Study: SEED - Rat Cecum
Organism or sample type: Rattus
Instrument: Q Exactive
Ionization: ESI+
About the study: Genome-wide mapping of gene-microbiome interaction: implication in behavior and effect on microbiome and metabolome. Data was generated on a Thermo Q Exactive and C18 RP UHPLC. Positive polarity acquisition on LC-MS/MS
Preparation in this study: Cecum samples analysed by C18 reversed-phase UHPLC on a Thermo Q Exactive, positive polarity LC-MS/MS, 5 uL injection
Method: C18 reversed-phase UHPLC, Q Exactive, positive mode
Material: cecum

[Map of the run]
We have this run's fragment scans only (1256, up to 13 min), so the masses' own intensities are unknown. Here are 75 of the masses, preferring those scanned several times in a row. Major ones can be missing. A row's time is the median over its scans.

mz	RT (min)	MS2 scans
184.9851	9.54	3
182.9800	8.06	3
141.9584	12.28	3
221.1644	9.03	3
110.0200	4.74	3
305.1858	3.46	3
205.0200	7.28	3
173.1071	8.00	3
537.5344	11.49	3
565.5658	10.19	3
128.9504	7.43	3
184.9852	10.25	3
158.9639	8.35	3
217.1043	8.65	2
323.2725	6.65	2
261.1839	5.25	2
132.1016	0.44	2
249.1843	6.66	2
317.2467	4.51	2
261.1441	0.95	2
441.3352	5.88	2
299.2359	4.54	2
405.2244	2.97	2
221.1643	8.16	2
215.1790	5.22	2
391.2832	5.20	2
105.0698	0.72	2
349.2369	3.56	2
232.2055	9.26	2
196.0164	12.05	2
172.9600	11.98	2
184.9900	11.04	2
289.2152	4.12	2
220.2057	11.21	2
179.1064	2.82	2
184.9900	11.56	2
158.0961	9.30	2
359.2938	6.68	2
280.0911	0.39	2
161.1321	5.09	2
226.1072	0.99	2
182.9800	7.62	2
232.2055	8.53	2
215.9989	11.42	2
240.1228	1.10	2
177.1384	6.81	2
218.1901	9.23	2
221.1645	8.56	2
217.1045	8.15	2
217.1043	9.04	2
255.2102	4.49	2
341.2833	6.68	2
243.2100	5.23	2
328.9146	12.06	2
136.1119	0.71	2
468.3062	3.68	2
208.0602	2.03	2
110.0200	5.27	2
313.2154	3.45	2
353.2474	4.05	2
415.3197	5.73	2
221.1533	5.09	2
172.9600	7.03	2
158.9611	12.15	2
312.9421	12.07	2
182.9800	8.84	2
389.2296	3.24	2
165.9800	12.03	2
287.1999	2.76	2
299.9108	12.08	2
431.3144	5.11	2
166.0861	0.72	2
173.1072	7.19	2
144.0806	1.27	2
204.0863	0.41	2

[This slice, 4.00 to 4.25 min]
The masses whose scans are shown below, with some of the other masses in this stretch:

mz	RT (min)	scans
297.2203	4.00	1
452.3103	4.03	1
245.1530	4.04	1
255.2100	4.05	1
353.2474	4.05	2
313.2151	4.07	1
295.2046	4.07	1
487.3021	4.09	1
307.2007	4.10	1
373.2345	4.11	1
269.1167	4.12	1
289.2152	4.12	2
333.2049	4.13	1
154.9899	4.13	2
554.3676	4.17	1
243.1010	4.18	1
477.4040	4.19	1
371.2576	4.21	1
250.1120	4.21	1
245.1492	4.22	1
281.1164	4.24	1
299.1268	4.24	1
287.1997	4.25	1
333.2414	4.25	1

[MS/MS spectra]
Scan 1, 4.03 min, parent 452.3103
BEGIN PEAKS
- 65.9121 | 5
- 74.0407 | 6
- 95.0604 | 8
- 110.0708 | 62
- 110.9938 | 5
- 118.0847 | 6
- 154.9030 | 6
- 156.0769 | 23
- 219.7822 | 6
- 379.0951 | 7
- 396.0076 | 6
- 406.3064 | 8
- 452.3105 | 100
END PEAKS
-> Likely formula C24H41N3O5 ([M+H]+, ion C24H42N3O5+). A better scan would help confirm this.
Peak assignments: m/z 95.0604 C5H7N2+; m/z 110.0708 C5H8N3+; m/z 156.0769 C6H10N3O2+; m/z 406.3064 C23H40N3O3+ (loss of CH2O2); m/z 452.3105 C24H42N3O5+ (precursor)

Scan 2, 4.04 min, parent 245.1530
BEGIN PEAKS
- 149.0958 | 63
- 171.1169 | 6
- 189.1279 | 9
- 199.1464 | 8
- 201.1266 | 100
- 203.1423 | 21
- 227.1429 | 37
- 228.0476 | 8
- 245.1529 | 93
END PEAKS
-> Ion formula C16H21O2+; adduct and structure open. Class: Benzopyrans.
Peak assignments: m/z 149.0958 C10H13O+ (loss of C6H8O); m/z 171.1169 C13H15+ (loss of C3H6O2); m/z 189.1279 C13H17O+ (loss of C3H4O); m/z 201.1266 C14H17O+ (loss of C2H4O); m/z 203.1423 C14H19O+ (loss of C2H2O); m/z 227.1429 C16H19O+ (loss of H2O); m/z 245.1529 C16H21O2+ (precursor)

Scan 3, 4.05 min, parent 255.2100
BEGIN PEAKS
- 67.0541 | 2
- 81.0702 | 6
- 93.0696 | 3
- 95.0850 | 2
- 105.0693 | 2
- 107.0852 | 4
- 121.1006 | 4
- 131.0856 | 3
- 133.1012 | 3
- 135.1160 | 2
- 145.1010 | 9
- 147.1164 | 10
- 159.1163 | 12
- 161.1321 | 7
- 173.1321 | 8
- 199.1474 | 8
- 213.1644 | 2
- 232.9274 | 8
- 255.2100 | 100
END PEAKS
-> Ion formula C19H27+; adduct and structure open.
Peak assignments: m/z 67.0541 C5H7+ (loss of C14H20); m/z 81.0702 C6H9+ (loss of C13H18); m/z 93.0696 C7H9+ (loss of C12H18); m/z 95.0850 C7H11+ (loss of C12H16); m/z 105.0693 C8H9+ (loss of C11H18); m/z 107.0852 C8H11+ (loss of C11H16); m/z 121.1006 C9H13+ (loss of C10H14); m/z 131.0856 C10H11+ (loss of C9H16); m/z 133.1012 C10H13+ (loss of C9H14); m/z 135.1160 C10H15+ (loss of C9H12); m/z 145.1010 C11H13+ (loss of C8H14); m/z 147.1164 C11H15+ (loss of C8H12); m/z 159.1163 C12H15+ (loss of C7H12); m/z 161.1321 C12H17+ (loss of C7H10); m/z 173.1321 C13H17+ (loss of C6H10); m/z 199.1474 C15H19+ (loss of C4H8); m/z 255.2100 C19H27+ (precursor)

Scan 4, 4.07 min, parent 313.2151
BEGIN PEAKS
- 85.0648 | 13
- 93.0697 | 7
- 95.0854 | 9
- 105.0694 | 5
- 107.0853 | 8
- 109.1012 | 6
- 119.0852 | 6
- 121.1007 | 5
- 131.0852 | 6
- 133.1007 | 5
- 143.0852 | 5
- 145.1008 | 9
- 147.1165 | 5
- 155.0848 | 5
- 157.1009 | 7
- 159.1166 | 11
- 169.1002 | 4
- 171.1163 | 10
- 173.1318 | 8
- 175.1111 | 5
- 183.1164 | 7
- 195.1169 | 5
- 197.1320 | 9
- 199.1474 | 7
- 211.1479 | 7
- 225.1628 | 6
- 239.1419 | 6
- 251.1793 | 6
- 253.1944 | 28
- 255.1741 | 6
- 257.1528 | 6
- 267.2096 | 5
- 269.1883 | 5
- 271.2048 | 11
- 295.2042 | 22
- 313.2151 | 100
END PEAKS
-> Ion formula C21H29O2+; adduct and structure open.
Peak assignments: m/z 85.0648 C5H9O+; m/z 93.0697 C7H9+; m/z 95.0854 C7H11+; m/z 105.0694 C8H9+; m/z 107.0853 C8H11+; m/z 109.1012 C8H13+; m/z 119.0852 C9H11+ (loss of C12H18O2); m/z 121.1007 C9H13+ (loss of C12H16O2); m/z 131.0852 C10H11+ (loss of C11H18O2); m/z 133.1007 C10H13+ (loss of C11H16O2); m/z 143.0852 C11H11+ (loss of C10H18O2); m/z 145.1008 C11H13+ (loss of C10H16O2); m/z 147.1165 C11H15+ (loss of C10H14O2); m/z 155.0848 C12H11+ (loss of C9H18O2); m/z 157.1009 C12H13+ (loss of C9H16O2); m/z 159.1166 C12H15+ (loss of C9H14O2); m/z 169.1002 C13H13+ (loss of C8H16O2); m/z 171.1163 C13H15+ (loss of C8H14O2); m/z 173.1318 C13H17+ (loss of C8H12O2); m/z 175.1111 C12H15O+ (loss of C9H14O); m/z 183.1164 C14H15+ (loss of C7H14O2); m/z 195.1169 C15H15+ (loss of C6H14O2); m/z 197.1320 C15H17+ (loss of C6H12O2); m/z 199.1474 C15H19+ (loss of C6H10O2); m/z 211.1479 C16H19+ (loss of C5H10O2); m/z 225.1628 C17H21+ (loss of C4H8O2); m/z 239.1419 C17H19O+ (loss of C4H10O); m/z 251.1793 C19H23+ (loss of C2H6O2); m/z 253.1944 C19H25+ (loss of C2H4O2); m/z 255.1741 C18H23O+ (loss of C3H6O); m/z 257.1528 C17H21O2+ (loss of C4H8); m/z 267.2096 C20H27+ (loss of CH2O2); m/z 271.2048 C19H27O+ (loss of C2H2O); m/z 295.2042 C21H27O+ (loss of H2O); m/z 313.2151 C21H29O2+ (precursor)

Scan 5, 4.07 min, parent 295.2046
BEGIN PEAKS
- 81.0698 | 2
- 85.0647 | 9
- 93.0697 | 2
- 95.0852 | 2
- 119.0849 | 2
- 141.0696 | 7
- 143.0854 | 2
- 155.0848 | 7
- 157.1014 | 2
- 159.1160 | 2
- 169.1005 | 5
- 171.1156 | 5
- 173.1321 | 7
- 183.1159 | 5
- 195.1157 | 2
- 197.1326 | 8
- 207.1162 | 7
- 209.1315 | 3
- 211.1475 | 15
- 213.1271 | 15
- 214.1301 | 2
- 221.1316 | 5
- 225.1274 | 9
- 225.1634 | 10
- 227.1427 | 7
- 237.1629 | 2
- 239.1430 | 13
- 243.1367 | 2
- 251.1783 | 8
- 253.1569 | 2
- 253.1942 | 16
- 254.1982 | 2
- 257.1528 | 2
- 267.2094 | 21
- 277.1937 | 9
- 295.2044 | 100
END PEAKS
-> Ion formula C21H27O+; adduct and structure open.
Peak assignments: m/z 81.0698 C6H9+; m/z 85.0647 C5H9O+; m/z 93.0697 C7H9+; m/z 95.0852 C7H11+; m/z 119.0849 C9H11+ (loss of C12H16O); m/z 141.0696 C11H9+ (loss of C10H18O); m/z 143.0854 C11H11+ (loss of C10H16O); m/z 155.0848 C12H11+ (loss of C9H16O); m/z 157.1014 C12H13+ (loss of C9H14O); m/z 159.1160 C12H15+ (loss of C9H12O); m/z 169.1005 C13H13+ (loss of C8H14O); m/z 171.1156 C13H15+ (loss of C8H12O); m/z 173.1321 C13H17+ (loss of C8H10O); m/z 183.1159 C14H15+ (loss of C7H12O); m/z 195.1157 C15H15+ (loss of C6H12O); m/z 197.1326 C15H17+ (loss of C6H10O); m/z 207.1162 C16H15+ (loss of C5H12O); m/z 209.1315 C16H17+ (loss of C5H10O); m/z 211.1475 C16H19+ (loss of C5H8O); m/z 213.1271 C15H17O+ (loss of C6H10); m/z 221.1316 C17H17+ (loss of C4H10O); m/z 225.1274 C16H17O+ (loss of C5H10); m/z 225.1634 C17H21+ (loss of C4H6O); m/z 227.1427 C16H19O+ (loss of C5H8); m/z 237.1629 C18H21+ (loss of C3H6O); m/z 239.1430 C17H19O+ (loss of C4H8); m/z 251.1783 C19H23+ (loss of C2H4O); m/z 253.1942 C19H25+ (loss of C2H2O); m/z 267.2094 C20H27+ (loss of CO); m/z 277.1937 C21H25+ (loss of H2O); m/z 295.2044 C21H27O+ (precursor)

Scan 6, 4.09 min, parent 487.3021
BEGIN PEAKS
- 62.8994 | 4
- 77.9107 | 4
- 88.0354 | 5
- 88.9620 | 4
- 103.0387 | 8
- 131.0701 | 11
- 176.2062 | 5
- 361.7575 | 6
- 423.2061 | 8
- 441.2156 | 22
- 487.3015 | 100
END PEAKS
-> Ion formula probably C27H44NaO6+. A better scan would help confirm this.

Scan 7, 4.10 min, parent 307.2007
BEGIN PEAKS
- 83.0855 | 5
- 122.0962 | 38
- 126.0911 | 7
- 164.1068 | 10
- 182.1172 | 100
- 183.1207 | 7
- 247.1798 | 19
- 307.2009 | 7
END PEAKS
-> Ion formula probably C17H27N2O3+.
Peak assignments: m/z 83.0855 C6H11+; m/z 122.0962 C8H12N+ (loss of C9H15NO3); m/z 126.0911 C7H12NO+ (loss of C10H15NO2); m/z 164.1068 C10H14NO+ (loss of C7H13NO2); m/z 182.1172 C10H16NO2+ (loss of C7H11NO); m/z 247.1798 C15H23N2O+ (loss of C2H4O2); m/z 307.2009 C17H27N2O3+ (precursor)

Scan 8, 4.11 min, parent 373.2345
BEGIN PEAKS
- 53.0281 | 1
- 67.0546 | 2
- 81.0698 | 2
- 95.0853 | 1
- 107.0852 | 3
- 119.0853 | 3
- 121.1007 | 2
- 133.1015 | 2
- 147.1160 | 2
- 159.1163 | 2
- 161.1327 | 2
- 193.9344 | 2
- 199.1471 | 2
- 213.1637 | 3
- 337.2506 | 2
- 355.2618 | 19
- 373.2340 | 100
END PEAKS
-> Ion formula probably C21H34NaO4+.

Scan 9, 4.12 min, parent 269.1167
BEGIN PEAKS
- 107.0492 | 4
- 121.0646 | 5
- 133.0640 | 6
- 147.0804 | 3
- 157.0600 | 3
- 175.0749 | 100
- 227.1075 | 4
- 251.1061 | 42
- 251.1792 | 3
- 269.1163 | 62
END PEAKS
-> Ion formula C17H17O3+; adduct and structure open.
Peak assignments: m/z 121.0646 C8H9O+ (loss of C9H8O2); m/z 133.0640 C9H9O+ (loss of C8H8O2); m/z 175.0749 C11H11O2+ (loss of C6H6O); m/z 251.1061 C17H15O2+ (loss of H2O); m/z 269.1163 C17H17O3+ (precursor)

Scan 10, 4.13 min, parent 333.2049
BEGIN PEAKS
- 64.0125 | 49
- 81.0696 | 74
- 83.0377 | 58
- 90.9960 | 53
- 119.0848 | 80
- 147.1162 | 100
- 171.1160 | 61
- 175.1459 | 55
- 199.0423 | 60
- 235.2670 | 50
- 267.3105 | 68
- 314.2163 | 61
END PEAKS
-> Ion formula probably C20H29O4+.

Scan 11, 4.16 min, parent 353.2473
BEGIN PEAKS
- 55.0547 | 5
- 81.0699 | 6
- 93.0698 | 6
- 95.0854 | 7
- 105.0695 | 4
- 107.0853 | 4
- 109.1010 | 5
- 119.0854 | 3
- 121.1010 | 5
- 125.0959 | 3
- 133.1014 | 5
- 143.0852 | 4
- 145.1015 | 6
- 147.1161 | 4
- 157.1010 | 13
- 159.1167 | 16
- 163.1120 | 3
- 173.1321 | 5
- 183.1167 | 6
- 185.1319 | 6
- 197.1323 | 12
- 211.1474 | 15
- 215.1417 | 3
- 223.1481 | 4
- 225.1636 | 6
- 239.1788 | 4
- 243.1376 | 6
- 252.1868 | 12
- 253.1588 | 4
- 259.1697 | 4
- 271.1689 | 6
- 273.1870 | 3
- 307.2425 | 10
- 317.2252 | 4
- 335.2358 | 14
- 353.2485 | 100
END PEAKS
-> Ion formula C24H33O2+; adduct and structure open.
Peak assignments: m/z 55.0547 C4H7+; m/z 81.0699 C6H9+; m/z 93.0698 C7H9+; m/z 95.0854 C7H11+; m/z 105.0695 C8H9+; m/z 107.0853 C8H11+; m/z 109.1010 C8H13+; m/z 119.0854 C9H11+; m/z 121.1010 C9H13+; m/z 125.0959 C8H13O+; m/z 133.1014 C10H13+; m/z 143.0852 C11H11+; m/z 145.1015 C11H13+; m/z 147.1161 C11H15+; m/z 157.1010 C12H13+ (loss of C12H20O2); m/z 159.1167 C12H15+ (loss of C12H18O2); m/z 163.1120 C11H15O+ (loss of C13H18O); m/z 173.1321 C13H17+ (loss of C11H16O2); m/z 183.1167 C14H15+ (loss of C10H18O2); m/z 185.1319 C14H17+ (loss of C10H16O2); m/z 197.1323 C15H17+ (loss of C9H16O2); m/z 211.1474 C16H19+ (loss of C8H14O2); m/z 215.1417 C15H19O+ (loss of C9H14O); m/z 223.1481 C17H19+ (loss of C7H14O2); m/z 225.1636 C17H21+ (loss of C7H12O2); m/z 239.1788 C18H23+ (loss of C6H10O2); m/z 243.1376 C16H19O2+ (loss of C8H14); m/z 252.1868 C19H24+•; m/z 253.1588 C18H21O+ (loss of C6H12O); m/z 259.1697 C17H23O2+ (loss of C7H10); m/z 271.1689 C18H23O2+ (loss of C6H10); m/z 307.2425 C23H31+ (loss of CH2O2); m/z 317.2252 C24H29+ (loss of 2 H2O); m/z 335.2358 C24H31O+ (loss of H2O); m/z 353.2485 C24H33O2+ (precursor)

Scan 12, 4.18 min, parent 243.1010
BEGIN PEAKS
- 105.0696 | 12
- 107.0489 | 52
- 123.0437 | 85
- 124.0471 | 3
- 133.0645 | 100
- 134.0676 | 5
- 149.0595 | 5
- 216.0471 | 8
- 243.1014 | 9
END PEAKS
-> Equol, C15H14O3, [M+H]+, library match (level 2). SMILES c1(O)ccc2c(c1)OCC(c1ccc(O)cc1)C2. Belongs to Isoflavonoids.
Peak assignments: m/z 105.0696 C8H9+ (loss of C7H6O3); m/z 107.0489 C7H7O+ hydroxybenzyl; m/z 123.0437 C7H7O2+ (loss of C8H8O); m/z 133.0645 C9H9O+ (loss of C6H6O2); m/z 149.0595 C9H9O2+ (*C1COc2cc(O)ccc2C1); m/z 243.1014 C15H15O3+ (precursor)

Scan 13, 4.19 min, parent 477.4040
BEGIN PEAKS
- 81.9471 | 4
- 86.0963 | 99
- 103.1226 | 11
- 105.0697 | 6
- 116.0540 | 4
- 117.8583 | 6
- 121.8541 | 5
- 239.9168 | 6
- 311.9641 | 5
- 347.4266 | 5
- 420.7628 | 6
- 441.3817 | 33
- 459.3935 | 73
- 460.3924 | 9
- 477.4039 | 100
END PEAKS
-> Likely formula C29H52N2O3 ([M+H]+, ion C29H53N2O3+). Class: Steroids and steroid derivatives.
Ranked candidates for C29H52N2O3 [M+H]+: CC(CCC(=O)NCCCCCN)C1CCC2C3CC(O)C4CC(O)CCC4(C)C3CCC12C (in silico) (10%); CC(CCC(=O)NCCCN(C)C)C1CCC2C3CCC4CC(O)CCC4(C)C3CC(O)C12C (5%); none of these (85%)
Peak assignments: m/z 86.0963 C5H12N+; m/z 103.1226 C5H15N2+; m/z 105.0697 C8H9+; m/z 441.3817 C29H49N2O+ (loss of 2 H2O); m/z 459.3935 C29H51N2O2+ (loss of H2O); m/z 477.4039 C29H53N2O3+ (precursor)

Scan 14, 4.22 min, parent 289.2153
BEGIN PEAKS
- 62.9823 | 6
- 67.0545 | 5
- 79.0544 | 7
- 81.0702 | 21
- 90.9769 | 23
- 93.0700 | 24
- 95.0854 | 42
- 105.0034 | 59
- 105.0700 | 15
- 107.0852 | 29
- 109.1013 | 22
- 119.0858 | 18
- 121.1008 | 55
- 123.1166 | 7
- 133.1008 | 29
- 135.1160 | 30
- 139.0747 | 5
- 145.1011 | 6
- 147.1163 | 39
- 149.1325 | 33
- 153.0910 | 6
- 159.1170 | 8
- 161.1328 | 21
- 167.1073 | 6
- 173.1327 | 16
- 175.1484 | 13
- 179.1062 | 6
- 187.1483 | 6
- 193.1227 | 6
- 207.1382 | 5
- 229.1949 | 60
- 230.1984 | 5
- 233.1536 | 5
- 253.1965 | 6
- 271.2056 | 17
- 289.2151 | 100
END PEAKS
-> Ion formula C19H29O2+; adduct and structure open.
Ranked candidates for C19H30O3 [M+H-H2O]+: Oxandrolone, CC12COC(=O)CC1CCC1C2CCC2(C)C1CCC2(C)O (12%); CC12CCC3C(CCC4CC(O)CCC43C)C1CC(=O)OC2 (4%); none of these (84%)
Peak assignments: m/z 67.0545 C5H7+; m/z 79.0544 C6H7+; m/z 81.0702 C6H9+; m/z 93.0700 C7H9+ (loss of C12H20O2); m/z 95.0854 C7H11+ (loss of C12H18O2); m/z 105.0700 C8H9+ (loss of C11H20O2); m/z 107.0852 C8H11+ (loss of C11H18O2); m/z 109.1013 C8H13+ (loss of C11H16O2); m/z 119.0858 C9H11+ (loss of C10H18O2); m/z 121.1008 C9H13+ (loss of C10H16O2); m/z 123.1166 C9H15+ (loss of C10H14O2); m/z 133.1008 C10H13+ (loss of C9H16O2); m/z 135.1160 C10H15+ (loss of C9H14O2); m/z 139.0747 C8H11O2+ (loss of C11H18); m/z 145.1011 C11H13+ (loss of C8H16O2); m/z 147.1163 C11H15+ (loss of C8H14O2); m/z 149.1325 C11H17+ (loss of C8H12O2); m/z 153.0910 C9H13O2+ (loss of C10H16); m/z 159.1170 C12H15+ (loss of C7H14O2); m/z 161.1328 C12H17+ (loss of C7H12O2); m/z 167.1073 C10H15O2+ (loss of C9H14); m/z 173.1327 C13H17+ (loss of C6H12O2); m/z 175.1484 C13H19+ (loss of C6H10O2); m/z 179.1062 C11H15O2+ (loss of C8H14); m/z 187.1483 C14H19+ (loss of C5H10O2); m/z 193.1227 C12H17O2+ (loss of C7H12); m/z 207.1382 C13H19O2+ (loss of C6H10); m/z 229.1949 C17H25+ (loss of C2H4O2); m/z 233.1536 C15H21O2+ (loss of C4H8); m/z 271.2056 C19H27O+ (loss of H2O); m/z 289.2151 C19H29O2+ (precursor)

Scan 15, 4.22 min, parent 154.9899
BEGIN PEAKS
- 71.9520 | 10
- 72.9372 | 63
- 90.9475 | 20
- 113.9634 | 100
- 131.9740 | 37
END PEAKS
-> Reads as inorganic or metal-containing ion.

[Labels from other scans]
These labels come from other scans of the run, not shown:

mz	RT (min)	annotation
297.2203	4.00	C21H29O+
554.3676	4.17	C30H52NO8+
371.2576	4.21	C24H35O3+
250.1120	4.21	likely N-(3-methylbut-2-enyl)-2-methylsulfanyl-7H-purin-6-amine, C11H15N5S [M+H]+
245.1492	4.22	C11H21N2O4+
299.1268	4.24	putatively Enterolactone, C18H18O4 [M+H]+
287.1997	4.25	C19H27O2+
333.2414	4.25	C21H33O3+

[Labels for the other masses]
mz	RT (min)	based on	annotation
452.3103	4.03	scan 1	probably C24H41N3O5 [M+H]+
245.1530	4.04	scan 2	C16H21O2+
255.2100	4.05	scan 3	C19H27+
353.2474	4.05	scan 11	C24H33O2+
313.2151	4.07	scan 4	C21H29O2+
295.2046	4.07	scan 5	C21H27O+
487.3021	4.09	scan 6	tentatively C27H44NaO6+
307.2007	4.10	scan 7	tentatively C17H27N2O3+
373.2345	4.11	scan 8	tentatively C21H34NaO4+
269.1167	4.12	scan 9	C17H17O3+
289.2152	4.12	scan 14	C19H29O2+
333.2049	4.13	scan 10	tentatively C20H29O4+
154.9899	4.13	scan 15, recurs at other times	probably an inorganic or metal-containing ion (perhaps background, or a peak's tail)
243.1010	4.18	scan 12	putatively Equol, C15H14O3 [M+H]+
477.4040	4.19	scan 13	probably C29H52N2O3 [M+H]+
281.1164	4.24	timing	probably [M+H-H2O]+ of the molecule that gives 299.1268 (putatively Enterolactone)

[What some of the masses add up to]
- At 4.24 min, 2 masses probably come from one molecule, putatively Enterolactone (C18H18O4): 299.1268 [M+H]+ and 281.1164 [M+H-H2O]+.